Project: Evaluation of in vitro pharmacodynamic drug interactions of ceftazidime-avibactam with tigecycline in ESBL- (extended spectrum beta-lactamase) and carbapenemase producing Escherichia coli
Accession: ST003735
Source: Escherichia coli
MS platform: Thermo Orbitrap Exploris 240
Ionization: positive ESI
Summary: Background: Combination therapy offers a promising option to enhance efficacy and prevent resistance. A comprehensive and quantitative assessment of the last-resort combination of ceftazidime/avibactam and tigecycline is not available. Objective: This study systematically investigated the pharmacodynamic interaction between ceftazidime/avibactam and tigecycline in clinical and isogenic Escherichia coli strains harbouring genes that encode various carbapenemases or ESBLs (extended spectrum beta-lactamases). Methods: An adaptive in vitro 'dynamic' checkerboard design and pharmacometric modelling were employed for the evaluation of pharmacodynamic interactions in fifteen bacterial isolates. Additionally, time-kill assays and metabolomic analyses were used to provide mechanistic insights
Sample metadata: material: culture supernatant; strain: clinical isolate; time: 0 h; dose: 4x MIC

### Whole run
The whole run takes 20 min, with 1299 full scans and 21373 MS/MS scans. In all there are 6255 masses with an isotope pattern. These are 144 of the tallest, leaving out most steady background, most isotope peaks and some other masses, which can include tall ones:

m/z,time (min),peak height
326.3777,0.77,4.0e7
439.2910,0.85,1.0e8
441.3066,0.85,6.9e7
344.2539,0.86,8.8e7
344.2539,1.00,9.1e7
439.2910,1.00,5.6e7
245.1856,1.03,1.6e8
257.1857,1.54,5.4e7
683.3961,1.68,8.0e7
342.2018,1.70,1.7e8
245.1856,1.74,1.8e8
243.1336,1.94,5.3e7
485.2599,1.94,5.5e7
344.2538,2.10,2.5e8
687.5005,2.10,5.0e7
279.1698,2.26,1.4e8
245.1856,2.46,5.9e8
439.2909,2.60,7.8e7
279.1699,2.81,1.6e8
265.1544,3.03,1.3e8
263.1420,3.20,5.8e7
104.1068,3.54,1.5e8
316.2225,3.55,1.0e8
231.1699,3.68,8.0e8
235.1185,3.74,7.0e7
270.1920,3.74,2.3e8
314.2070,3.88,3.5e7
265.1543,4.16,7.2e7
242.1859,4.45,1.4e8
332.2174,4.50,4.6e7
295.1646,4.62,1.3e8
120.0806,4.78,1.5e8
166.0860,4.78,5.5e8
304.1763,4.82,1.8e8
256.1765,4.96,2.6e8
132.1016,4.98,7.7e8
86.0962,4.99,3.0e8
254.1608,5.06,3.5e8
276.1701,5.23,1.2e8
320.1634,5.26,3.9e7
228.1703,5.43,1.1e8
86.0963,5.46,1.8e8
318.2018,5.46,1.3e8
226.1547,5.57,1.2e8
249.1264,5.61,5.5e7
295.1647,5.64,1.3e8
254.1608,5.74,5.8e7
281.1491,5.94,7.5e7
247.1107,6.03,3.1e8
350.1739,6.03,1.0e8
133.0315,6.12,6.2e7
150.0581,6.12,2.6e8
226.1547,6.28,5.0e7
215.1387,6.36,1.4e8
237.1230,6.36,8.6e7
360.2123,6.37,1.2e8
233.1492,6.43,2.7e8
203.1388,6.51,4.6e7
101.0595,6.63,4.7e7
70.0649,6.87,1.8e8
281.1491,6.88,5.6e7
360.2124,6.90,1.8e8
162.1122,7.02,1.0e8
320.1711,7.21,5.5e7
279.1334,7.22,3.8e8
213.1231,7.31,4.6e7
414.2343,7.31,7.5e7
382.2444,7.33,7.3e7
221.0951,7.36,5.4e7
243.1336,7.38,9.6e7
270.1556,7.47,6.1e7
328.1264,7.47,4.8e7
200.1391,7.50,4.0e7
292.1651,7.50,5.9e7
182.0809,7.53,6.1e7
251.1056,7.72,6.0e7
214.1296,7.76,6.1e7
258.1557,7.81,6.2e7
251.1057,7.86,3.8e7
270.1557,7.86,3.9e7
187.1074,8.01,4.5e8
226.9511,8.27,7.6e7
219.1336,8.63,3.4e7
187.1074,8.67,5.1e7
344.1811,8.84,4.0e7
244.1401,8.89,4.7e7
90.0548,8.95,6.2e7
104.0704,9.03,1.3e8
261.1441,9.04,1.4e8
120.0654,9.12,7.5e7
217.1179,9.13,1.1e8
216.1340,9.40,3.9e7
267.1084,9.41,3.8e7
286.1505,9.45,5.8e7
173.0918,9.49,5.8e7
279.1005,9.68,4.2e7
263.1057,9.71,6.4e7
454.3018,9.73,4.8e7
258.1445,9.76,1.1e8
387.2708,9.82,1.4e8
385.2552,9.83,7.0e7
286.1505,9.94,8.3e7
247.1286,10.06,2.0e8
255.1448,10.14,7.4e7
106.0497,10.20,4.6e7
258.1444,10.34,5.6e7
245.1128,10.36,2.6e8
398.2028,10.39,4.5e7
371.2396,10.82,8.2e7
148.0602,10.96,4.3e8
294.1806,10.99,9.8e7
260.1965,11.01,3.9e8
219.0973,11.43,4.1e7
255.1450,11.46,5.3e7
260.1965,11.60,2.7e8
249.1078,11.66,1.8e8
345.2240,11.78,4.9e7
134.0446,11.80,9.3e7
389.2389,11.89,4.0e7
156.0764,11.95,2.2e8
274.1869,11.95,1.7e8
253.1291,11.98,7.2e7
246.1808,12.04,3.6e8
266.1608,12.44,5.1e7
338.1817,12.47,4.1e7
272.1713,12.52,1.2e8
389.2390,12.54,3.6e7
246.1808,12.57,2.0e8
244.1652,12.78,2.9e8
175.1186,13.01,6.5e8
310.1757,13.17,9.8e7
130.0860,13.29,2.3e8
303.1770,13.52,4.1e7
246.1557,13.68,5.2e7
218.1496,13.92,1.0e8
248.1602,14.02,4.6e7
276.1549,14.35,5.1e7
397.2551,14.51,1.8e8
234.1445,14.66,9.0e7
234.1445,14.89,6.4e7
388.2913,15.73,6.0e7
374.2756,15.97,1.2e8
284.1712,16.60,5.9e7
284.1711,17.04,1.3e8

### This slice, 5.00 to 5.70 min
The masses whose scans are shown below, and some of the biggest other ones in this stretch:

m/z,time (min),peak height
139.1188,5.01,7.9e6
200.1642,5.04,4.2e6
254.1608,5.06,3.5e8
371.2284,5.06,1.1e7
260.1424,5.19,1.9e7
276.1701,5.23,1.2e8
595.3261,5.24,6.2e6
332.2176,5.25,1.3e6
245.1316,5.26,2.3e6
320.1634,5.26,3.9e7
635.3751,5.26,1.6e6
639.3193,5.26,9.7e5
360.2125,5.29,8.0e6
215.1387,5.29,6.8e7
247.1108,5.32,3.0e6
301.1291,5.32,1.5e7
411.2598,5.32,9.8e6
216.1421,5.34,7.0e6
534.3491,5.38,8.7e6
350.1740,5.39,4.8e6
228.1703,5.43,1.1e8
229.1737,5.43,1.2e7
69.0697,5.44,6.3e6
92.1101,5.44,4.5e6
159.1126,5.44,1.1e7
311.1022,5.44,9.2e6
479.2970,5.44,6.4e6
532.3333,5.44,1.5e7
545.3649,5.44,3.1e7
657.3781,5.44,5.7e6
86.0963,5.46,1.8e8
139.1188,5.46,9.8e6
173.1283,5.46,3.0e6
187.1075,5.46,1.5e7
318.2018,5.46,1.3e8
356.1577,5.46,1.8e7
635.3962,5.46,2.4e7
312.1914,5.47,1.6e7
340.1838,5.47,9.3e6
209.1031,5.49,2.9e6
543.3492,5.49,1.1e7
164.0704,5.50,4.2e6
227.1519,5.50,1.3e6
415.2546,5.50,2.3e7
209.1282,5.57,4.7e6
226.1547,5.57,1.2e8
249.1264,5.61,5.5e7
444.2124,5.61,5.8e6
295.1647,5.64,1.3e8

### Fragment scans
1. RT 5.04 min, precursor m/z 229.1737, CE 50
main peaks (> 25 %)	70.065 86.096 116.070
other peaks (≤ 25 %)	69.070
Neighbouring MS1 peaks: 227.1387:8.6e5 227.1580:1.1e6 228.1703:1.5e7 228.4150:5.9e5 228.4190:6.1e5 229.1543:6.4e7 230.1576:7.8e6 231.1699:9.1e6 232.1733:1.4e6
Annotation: The ion is C11H22N3O2+. What was isolated is the M+1 isotope of that ion. (p = 0.96) The spectrum may be mixed.

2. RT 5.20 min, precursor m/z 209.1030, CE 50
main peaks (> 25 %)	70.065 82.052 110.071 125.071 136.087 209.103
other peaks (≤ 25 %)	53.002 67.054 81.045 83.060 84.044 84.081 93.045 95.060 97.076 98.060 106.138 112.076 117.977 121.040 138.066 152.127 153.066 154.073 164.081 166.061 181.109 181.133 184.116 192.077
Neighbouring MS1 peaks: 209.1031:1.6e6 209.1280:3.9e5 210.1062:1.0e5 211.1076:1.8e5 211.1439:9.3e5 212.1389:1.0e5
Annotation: The ion is C9H13N4O2+. (p = 0.99).
Assigned peaks: 70.065 = C4H8N+; 81.045 = C4H5N2+; 83.060 = C4H7N2+; 84.044 = C4H6NO+; 84.081 = C5H10N+; 93.045 = C5H5N2+; 95.060 = C5H7N2+; 98.060 = C5H8NO+; 110.071 = C5H8N3+ (loss of C4H5NO2); 125.071 = C6H9N2O+ (loss of C3H4N2O); 136.087 = C7H10N3+ (loss of C2H3NO2); 153.066 = C7H9N2O2+ (loss of C2H4N2); 154.073 = C7H10N2O2+•; 164.081 = C8H10N3O+ (loss of CH3NO); 166.061 = C7H8N3O2+ (loss of C2H5N); 181.109 = C8H13N4O+ (loss of CO); 192.077 = C9H10N3O2+ (loss of NH3); 209.103 = C9H13N4O2+ precursor

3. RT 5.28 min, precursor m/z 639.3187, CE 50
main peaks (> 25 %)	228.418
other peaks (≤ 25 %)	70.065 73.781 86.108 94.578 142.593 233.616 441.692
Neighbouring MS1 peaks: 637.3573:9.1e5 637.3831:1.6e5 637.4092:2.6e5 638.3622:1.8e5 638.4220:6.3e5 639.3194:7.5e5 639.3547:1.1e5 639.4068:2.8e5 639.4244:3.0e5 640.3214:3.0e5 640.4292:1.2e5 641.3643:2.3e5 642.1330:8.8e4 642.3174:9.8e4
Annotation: Best ion formula, uncertain: C26H51N6O8S2+. Another ion of the same compound would help confirm this. Much of the strong signal is not assigned to this ion.

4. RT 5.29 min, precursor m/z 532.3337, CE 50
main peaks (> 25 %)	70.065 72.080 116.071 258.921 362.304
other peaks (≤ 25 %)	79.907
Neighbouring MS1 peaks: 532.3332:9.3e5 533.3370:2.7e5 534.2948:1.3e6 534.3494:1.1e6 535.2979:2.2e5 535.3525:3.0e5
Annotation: By mass alone: 116.071 C5H10NO2+, 72.080 C4H10N+, 70.065 C4H8N+. Commonly read as 70.065 (proline immonium), though other structures fit. No confident formula. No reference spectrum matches.

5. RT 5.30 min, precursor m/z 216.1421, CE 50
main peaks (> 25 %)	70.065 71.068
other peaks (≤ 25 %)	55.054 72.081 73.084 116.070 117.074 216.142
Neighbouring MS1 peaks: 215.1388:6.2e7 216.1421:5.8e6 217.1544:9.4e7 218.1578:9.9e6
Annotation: [M+H]+ of C10H18N2O3; probably H-Pro-Val-OH, CC(C)C(NC(=O)C1CCCN1)C(=O)O or a near isomer. (p = 0.73) Likely class: Carboxylic acids and derivatives. What was isolated is the M+1 isotope of that ion.

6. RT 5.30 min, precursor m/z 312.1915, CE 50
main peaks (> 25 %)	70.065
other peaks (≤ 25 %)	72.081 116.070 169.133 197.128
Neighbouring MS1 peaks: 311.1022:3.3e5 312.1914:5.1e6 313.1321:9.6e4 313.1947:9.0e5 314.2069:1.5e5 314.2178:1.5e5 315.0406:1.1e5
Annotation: [M+H]+ of C15H25N3O4; a weak lead is Pro-Val-Pro, CC(C)C(NC(=O)C1CCCN1)C(=O)N1CCCC1C(=O)O or something close to it. (p = 0.64).
Assigned peaks: 70.065 = C4H8N+; 72.081 = C4H10N+; 116.070 = C5H10NO2+; 169.133 = C9H17N2O+

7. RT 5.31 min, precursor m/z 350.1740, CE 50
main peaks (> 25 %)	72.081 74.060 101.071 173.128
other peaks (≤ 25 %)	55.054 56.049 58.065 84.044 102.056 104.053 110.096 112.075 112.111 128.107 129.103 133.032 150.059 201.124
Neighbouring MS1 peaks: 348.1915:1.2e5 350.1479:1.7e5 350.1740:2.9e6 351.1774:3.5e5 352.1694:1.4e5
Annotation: [M+H]+ of C14H27N3O5S; a weak lead is Thr-Val-Met, CSCCC(NC(=O)C(NC(=O)C(N)C(C)O)C(C)C)C(=O)O or something close to it. (p = 0.68). Likely class: Carboxylic acids and derivatives.
Assigned peaks: 55.054 = C4H7+; 56.049 = C3H6N+; 58.065 = C3H8N+; 72.081 = C4H10N+; 74.060 = C3H8NO+; 84.044 = C4H6NO+; 101.071 = C4H9N2O+; 104.053 = C4H10NS+; 110.096 = C7H12N+; 112.111 = C7H14N+; 128.107 = C7H14NO+; 129.103 = C6H13N2O+; 150.059 = C5H12NO2S+; 173.128 = C8H17N2O2+

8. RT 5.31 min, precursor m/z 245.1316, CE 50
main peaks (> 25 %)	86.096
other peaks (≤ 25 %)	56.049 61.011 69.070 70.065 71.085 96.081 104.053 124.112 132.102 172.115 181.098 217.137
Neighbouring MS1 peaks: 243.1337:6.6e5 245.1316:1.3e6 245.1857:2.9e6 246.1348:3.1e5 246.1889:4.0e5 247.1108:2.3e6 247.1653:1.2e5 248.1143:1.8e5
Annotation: C11H21N2O2S+; most likely C11H20N2O2S as [M+H]+. No structure assigned. (p = 0.85) The spectrum may be mixed.
Assigned peaks: 56.049 = C3H6N+; 61.011 = C2H5S+; 69.070 = C5H9+; 70.065 = C4H8N+; 71.085 = C5H11+; 86.096 = C5H12N+; 104.053 = C4H10NS+; 172.115 = C9H18NS+ (loss of C2H3NO2)
Candidates for C11H20N2O2S [M+H]+, with the chance of each: 3-butan-2-yl-6-(2-methylsulfanylethyl)piperazine-2,5-dione, CCC(C)C1NC(=O)C(CCSC)NC1=O (in silico), p=8%; cyclo(L-leucyl-methionyl), CSCCC1NC(=O)C(CC(C)C)NC1=O, p=5%; none of these, p=87%

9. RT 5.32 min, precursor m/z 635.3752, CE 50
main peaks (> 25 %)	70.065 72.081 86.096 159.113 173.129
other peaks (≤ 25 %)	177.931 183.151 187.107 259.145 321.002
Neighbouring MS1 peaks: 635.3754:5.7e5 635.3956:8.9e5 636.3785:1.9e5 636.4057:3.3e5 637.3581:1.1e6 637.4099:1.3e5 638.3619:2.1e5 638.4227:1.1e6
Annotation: By mass alone: 159.113 C7H15N2O2+, 86.096 C5H12N+, 72.081 C4H10N+, 70.065 C4H8N+. Commonly read as 86.096 (leucine or isoleucine immonium), 70.065 (proline immonium), though other structures fit. No confident formula. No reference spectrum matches. The spectrum may be mixed.

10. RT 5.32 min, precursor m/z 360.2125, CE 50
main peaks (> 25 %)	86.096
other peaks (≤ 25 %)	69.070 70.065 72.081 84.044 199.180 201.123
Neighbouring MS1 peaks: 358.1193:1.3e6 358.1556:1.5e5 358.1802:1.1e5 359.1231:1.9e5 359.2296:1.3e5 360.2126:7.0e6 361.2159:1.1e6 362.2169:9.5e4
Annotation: C16H30N3O6+; most likely C16H29N3O6 as [M+H]+. No structure assigned. (p = 0.98).
Assigned peaks: 69.070 = C5H9+; 86.096 = C5H12N+; 199.180 = C11H23N2O+
Candidates for C16H29N3O6 [M+H]+, with the chance of each: Ile-Ile-Asp, CCC(C)C(N)C(=O)NC(C(=O)NC(CC(=O)O)C(=O)O)C(C)CC, p=11%; Ile-Leu-Asp, CCC(C)C(N)C(=O)NC(CC(C)C)C(=O)NC(CC(=O)O)C(=O)O, p=9%; Leu-Ile-Asp, CCC(C)C(NC(=O)C(N)CC(C)C)C(=O)NC(CC(=O)O)C(=O)O, p=8%; Leu-Leu-Asp, CC(C)CC(N)C(=O)NC(CC(C)C)C(=O)NC(CC(=O)O)C(=O)O, p=6%; none of these, p=66%

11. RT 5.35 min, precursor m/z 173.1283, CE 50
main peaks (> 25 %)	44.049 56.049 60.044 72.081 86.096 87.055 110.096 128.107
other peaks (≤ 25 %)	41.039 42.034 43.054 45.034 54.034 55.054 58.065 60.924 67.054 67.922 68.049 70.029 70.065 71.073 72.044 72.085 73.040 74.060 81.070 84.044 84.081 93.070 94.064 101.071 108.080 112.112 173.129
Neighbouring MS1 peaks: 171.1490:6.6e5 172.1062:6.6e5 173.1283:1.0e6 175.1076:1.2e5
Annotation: C8H17N2O2+; most likely C8H16N2O2 as [M+H]+. No structure assigned. (p = 0.71).
Assigned peaks: 41.039 = C3H5+; 42.034 = C2H4N+; 43.054 = C3H7+; 44.049 = C2H6N+; 45.034 = C2H5O+; 54.034 = C3H4N+; 55.054 = C4H7+; 56.049 = C3H6N+; 58.065 = C3H8N+; 60.044 = C2H6NO+; 67.054 = C5H7+; 68.049 = C4H6N+; 70.029 = C3H4NO+; 70.065 = C4H8N+; 72.044 = C3H6NO+; 72.081 = C4H10N+; 73.040 = C2H5N2O+; 74.060 = C3H8NO+ (loss of C5H9NO); 81.070 = C6H9+ (loss of C2H8N2O2); 84.044 = C4H6NO+ (loss of C4H11NO); 84.081 = C5H10N+ (loss of C3H7NO2); 86.096 = C5H12N+ (loss of C3H5NO2); 87.055 = C3H7N2O+ (loss of C5H10O); 93.070 = C7H9+; 101.071 = C4H9N2O+ (loss of C4H8O); 108.080 = C7H10N+; 110.096 = C7H12N+ (loss of CH5NO2); 112.112 = C7H14N+ (loss of CH3NO2); 128.107 = C7H14NO+ (loss of CH3NO); 173.129 = C8H17N2O2+ precursor

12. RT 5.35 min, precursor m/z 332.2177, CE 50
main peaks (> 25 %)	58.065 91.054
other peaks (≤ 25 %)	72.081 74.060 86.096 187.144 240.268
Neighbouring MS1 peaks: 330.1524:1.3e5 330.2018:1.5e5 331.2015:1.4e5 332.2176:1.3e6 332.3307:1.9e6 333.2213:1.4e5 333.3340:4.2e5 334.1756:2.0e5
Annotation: C15H30N3O5+; most likely C15H29N3O5 as [M+H]+. No structure assigned. This scan alone may not settle the call. (p = 0.92) The spectrum may be mixed.
Assigned peaks: 58.065 = C3H8N+; 72.081 = C4H10N+; 74.060 = C3H8NO+; 86.096 = C5H12N+; 91.054 = C7H7+; 187.144 = C9H19N2O2+
Candidates for C15H29N3O5 [M+H]+, with the chance of each: Ile-Thr-Val, CCC(C)C(N)C(=O)NC(C(=O)NC(C(=O)O)C(C)C)C(C)O, p=45%; Leu-Thr-Val, CC(C)CC(N)C(=O)NC(C(=O)NC(C(=O)O)C(C)C)C(C)O, p=7%; none of these, p=48%

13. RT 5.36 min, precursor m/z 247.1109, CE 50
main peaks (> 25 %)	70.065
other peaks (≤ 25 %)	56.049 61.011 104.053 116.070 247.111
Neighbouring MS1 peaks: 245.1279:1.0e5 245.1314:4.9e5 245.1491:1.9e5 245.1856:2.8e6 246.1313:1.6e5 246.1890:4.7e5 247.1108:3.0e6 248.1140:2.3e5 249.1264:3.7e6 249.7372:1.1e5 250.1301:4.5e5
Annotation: [M+H]+ of C10H18N2O3S; probably Methionylproline, CSCCC(N)C(=O)N1CCCC1C(=O)O or a near isomer. (p = 0.73).
Assigned peaks: 56.049 = C3H6N+; 61.011 = C2H5S+; 70.065 = C4H8N+; 104.053 = C4H10NS+; 116.070 = C5H10NO2+; 247.111 = C10H19N2O3S+ precursor

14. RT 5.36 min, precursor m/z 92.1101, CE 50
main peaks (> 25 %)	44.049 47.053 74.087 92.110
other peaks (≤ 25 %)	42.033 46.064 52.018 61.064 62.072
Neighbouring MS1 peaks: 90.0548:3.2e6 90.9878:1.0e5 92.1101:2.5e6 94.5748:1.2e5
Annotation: Mass differences fit C2H7N to 47.053. No confident formula. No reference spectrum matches.

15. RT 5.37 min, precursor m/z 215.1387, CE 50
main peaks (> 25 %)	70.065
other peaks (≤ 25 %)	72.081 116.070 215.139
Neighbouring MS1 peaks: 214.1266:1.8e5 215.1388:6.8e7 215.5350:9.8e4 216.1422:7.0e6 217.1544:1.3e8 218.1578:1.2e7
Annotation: [M+H]+ of C10H18N2O3; probably H-Pro-Val-OH, CC(C)C(NC(=O)C1CCCN1)C(=O)O or a near isomer. (p = 0.78). Likely class: Carboxylic acids and derivatives.
Assigned peaks: 70.065 = C4H8N+; 72.081 = C4H10N+; 116.070 = C5H10NO2+ (loss of C5H9NO); 215.139 = C10H19N2O3+ precursor

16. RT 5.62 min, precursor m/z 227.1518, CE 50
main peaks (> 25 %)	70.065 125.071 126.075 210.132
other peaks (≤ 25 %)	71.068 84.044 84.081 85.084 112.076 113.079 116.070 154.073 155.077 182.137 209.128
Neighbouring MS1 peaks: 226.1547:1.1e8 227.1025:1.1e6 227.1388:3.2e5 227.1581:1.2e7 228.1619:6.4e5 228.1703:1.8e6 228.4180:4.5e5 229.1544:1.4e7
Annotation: By mass alone: 125.071 C6H9N2O+, 116.070 C5H10NO2+, 84.081 C5H10N+, 84.044 C4H6NO+, 70.065 C4H8N+. Commonly read as 84.081 (lysine or pipecolate immonium), 70.065 (proline immonium), though other structures fit. No confident formula. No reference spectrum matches. The spectrum may be mixed.

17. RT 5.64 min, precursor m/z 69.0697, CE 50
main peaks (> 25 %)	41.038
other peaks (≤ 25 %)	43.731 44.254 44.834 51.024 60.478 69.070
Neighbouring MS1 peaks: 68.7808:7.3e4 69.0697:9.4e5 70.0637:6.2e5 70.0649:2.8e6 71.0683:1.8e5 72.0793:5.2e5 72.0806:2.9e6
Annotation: The ion is C5H9+. This scan alone may not settle the call. (p = 0.93).
Assigned peaks: 41.038 = C3H5+ (loss of C2H4); 69.070 = C5H9+ precursor

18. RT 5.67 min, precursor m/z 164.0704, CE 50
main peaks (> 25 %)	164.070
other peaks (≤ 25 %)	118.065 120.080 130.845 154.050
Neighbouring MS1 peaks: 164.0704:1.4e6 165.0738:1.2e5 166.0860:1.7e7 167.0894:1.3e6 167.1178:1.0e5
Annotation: Best ion formula, uncertain: C9H10NO2+.

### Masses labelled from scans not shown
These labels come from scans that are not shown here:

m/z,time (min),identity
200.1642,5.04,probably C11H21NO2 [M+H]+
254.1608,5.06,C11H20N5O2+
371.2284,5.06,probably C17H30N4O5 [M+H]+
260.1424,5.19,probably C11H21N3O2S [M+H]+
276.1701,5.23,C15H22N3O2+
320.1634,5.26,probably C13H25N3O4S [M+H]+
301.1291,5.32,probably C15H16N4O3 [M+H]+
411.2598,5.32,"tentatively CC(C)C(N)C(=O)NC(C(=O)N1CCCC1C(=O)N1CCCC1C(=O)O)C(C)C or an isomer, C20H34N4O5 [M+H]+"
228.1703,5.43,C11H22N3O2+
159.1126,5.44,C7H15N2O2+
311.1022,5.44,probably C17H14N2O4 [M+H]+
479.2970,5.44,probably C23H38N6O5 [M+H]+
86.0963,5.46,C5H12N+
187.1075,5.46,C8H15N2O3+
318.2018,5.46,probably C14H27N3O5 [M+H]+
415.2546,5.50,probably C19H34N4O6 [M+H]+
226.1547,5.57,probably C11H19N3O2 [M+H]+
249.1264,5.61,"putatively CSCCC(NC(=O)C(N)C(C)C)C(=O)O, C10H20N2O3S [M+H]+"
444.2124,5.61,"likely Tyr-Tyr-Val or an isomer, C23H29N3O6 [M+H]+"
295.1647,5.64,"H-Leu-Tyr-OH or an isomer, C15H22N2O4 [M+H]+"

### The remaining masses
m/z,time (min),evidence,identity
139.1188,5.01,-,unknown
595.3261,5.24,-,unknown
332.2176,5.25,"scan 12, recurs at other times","probably C15H29N3O5 [M+H]+ (the spectrum may be mixed) (perhaps background, or a peak's tail)"
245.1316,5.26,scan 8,probably C11H20N2O2S [M+H]+ (the spectrum may be mixed)
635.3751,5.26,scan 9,unknown
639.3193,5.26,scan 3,tentatively C26H51N6O8S2+ (the spectrum may be mixed)
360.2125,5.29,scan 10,probably C16H29N3O6 [M+H]+
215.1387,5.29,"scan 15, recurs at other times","likely H-Pro-Val-OH or an isomer, C10H18N2O3 [M+H]+ (perhaps background, or a peak's tail)"
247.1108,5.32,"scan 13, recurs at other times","likely Methionylproline or an isomer, C10H18N2O3S [M+H]+ (perhaps background, or a peak's tail)"
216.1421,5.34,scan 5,perhaps an isotope peak of C10H19N2O3+
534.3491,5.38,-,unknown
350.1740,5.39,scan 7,"tentatively Thr-Val-Met or an isomer, C14H27N3O5S [M+H]+"
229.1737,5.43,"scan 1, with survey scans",probably an isotope peak of 228.1703
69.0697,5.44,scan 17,probably C5H9+
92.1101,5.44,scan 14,unknown
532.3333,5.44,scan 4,unknown
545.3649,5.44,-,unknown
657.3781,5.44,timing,probably [2M+Na]+ of the molecule that gives 318.2018 (C14H27N3O5)
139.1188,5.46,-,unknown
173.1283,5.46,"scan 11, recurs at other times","probably C8H16N2O2 [M+H]+ (perhaps background, or a peak's tail)"
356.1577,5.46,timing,probably [M+K]+ of the molecule that gives 318.2018 (C14H27N3O5)
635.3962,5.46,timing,probably [2M+H]+ of the molecule that gives 318.2018 (C14H27N3O5)
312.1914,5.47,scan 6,"tentatively Pro-Val-Pro or an isomer, C15H25N3O4 [M+H]+"
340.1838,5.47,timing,probably [M+Na]+ of the molecule that gives 318.2018 (C14H27N3O5)
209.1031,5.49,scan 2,C9H13N4O2+
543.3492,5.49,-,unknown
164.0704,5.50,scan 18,tentatively C9H10NO2+
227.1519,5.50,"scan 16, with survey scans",probably an isotope peak of 226.1547
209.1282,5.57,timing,probably [M+H-NH3]+ of the molecule that gives 226.1547 (C11H19N3O2)

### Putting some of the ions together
- At 5.46 min, 5 masses probably come from one molecule, C14H27N3O5: 318.2018 [M+H]+, 340.1838 [M+Na]+, 356.1577 [M+K]+, 635.3962 [2M+H]+ and 657.3781 [2M+Na]+.
- At 5.57 min, 2 masses probably come from one molecule, C11H19N3O2: 226.1547 [M+H]+ and 209.1282 [M+H-NH3]+.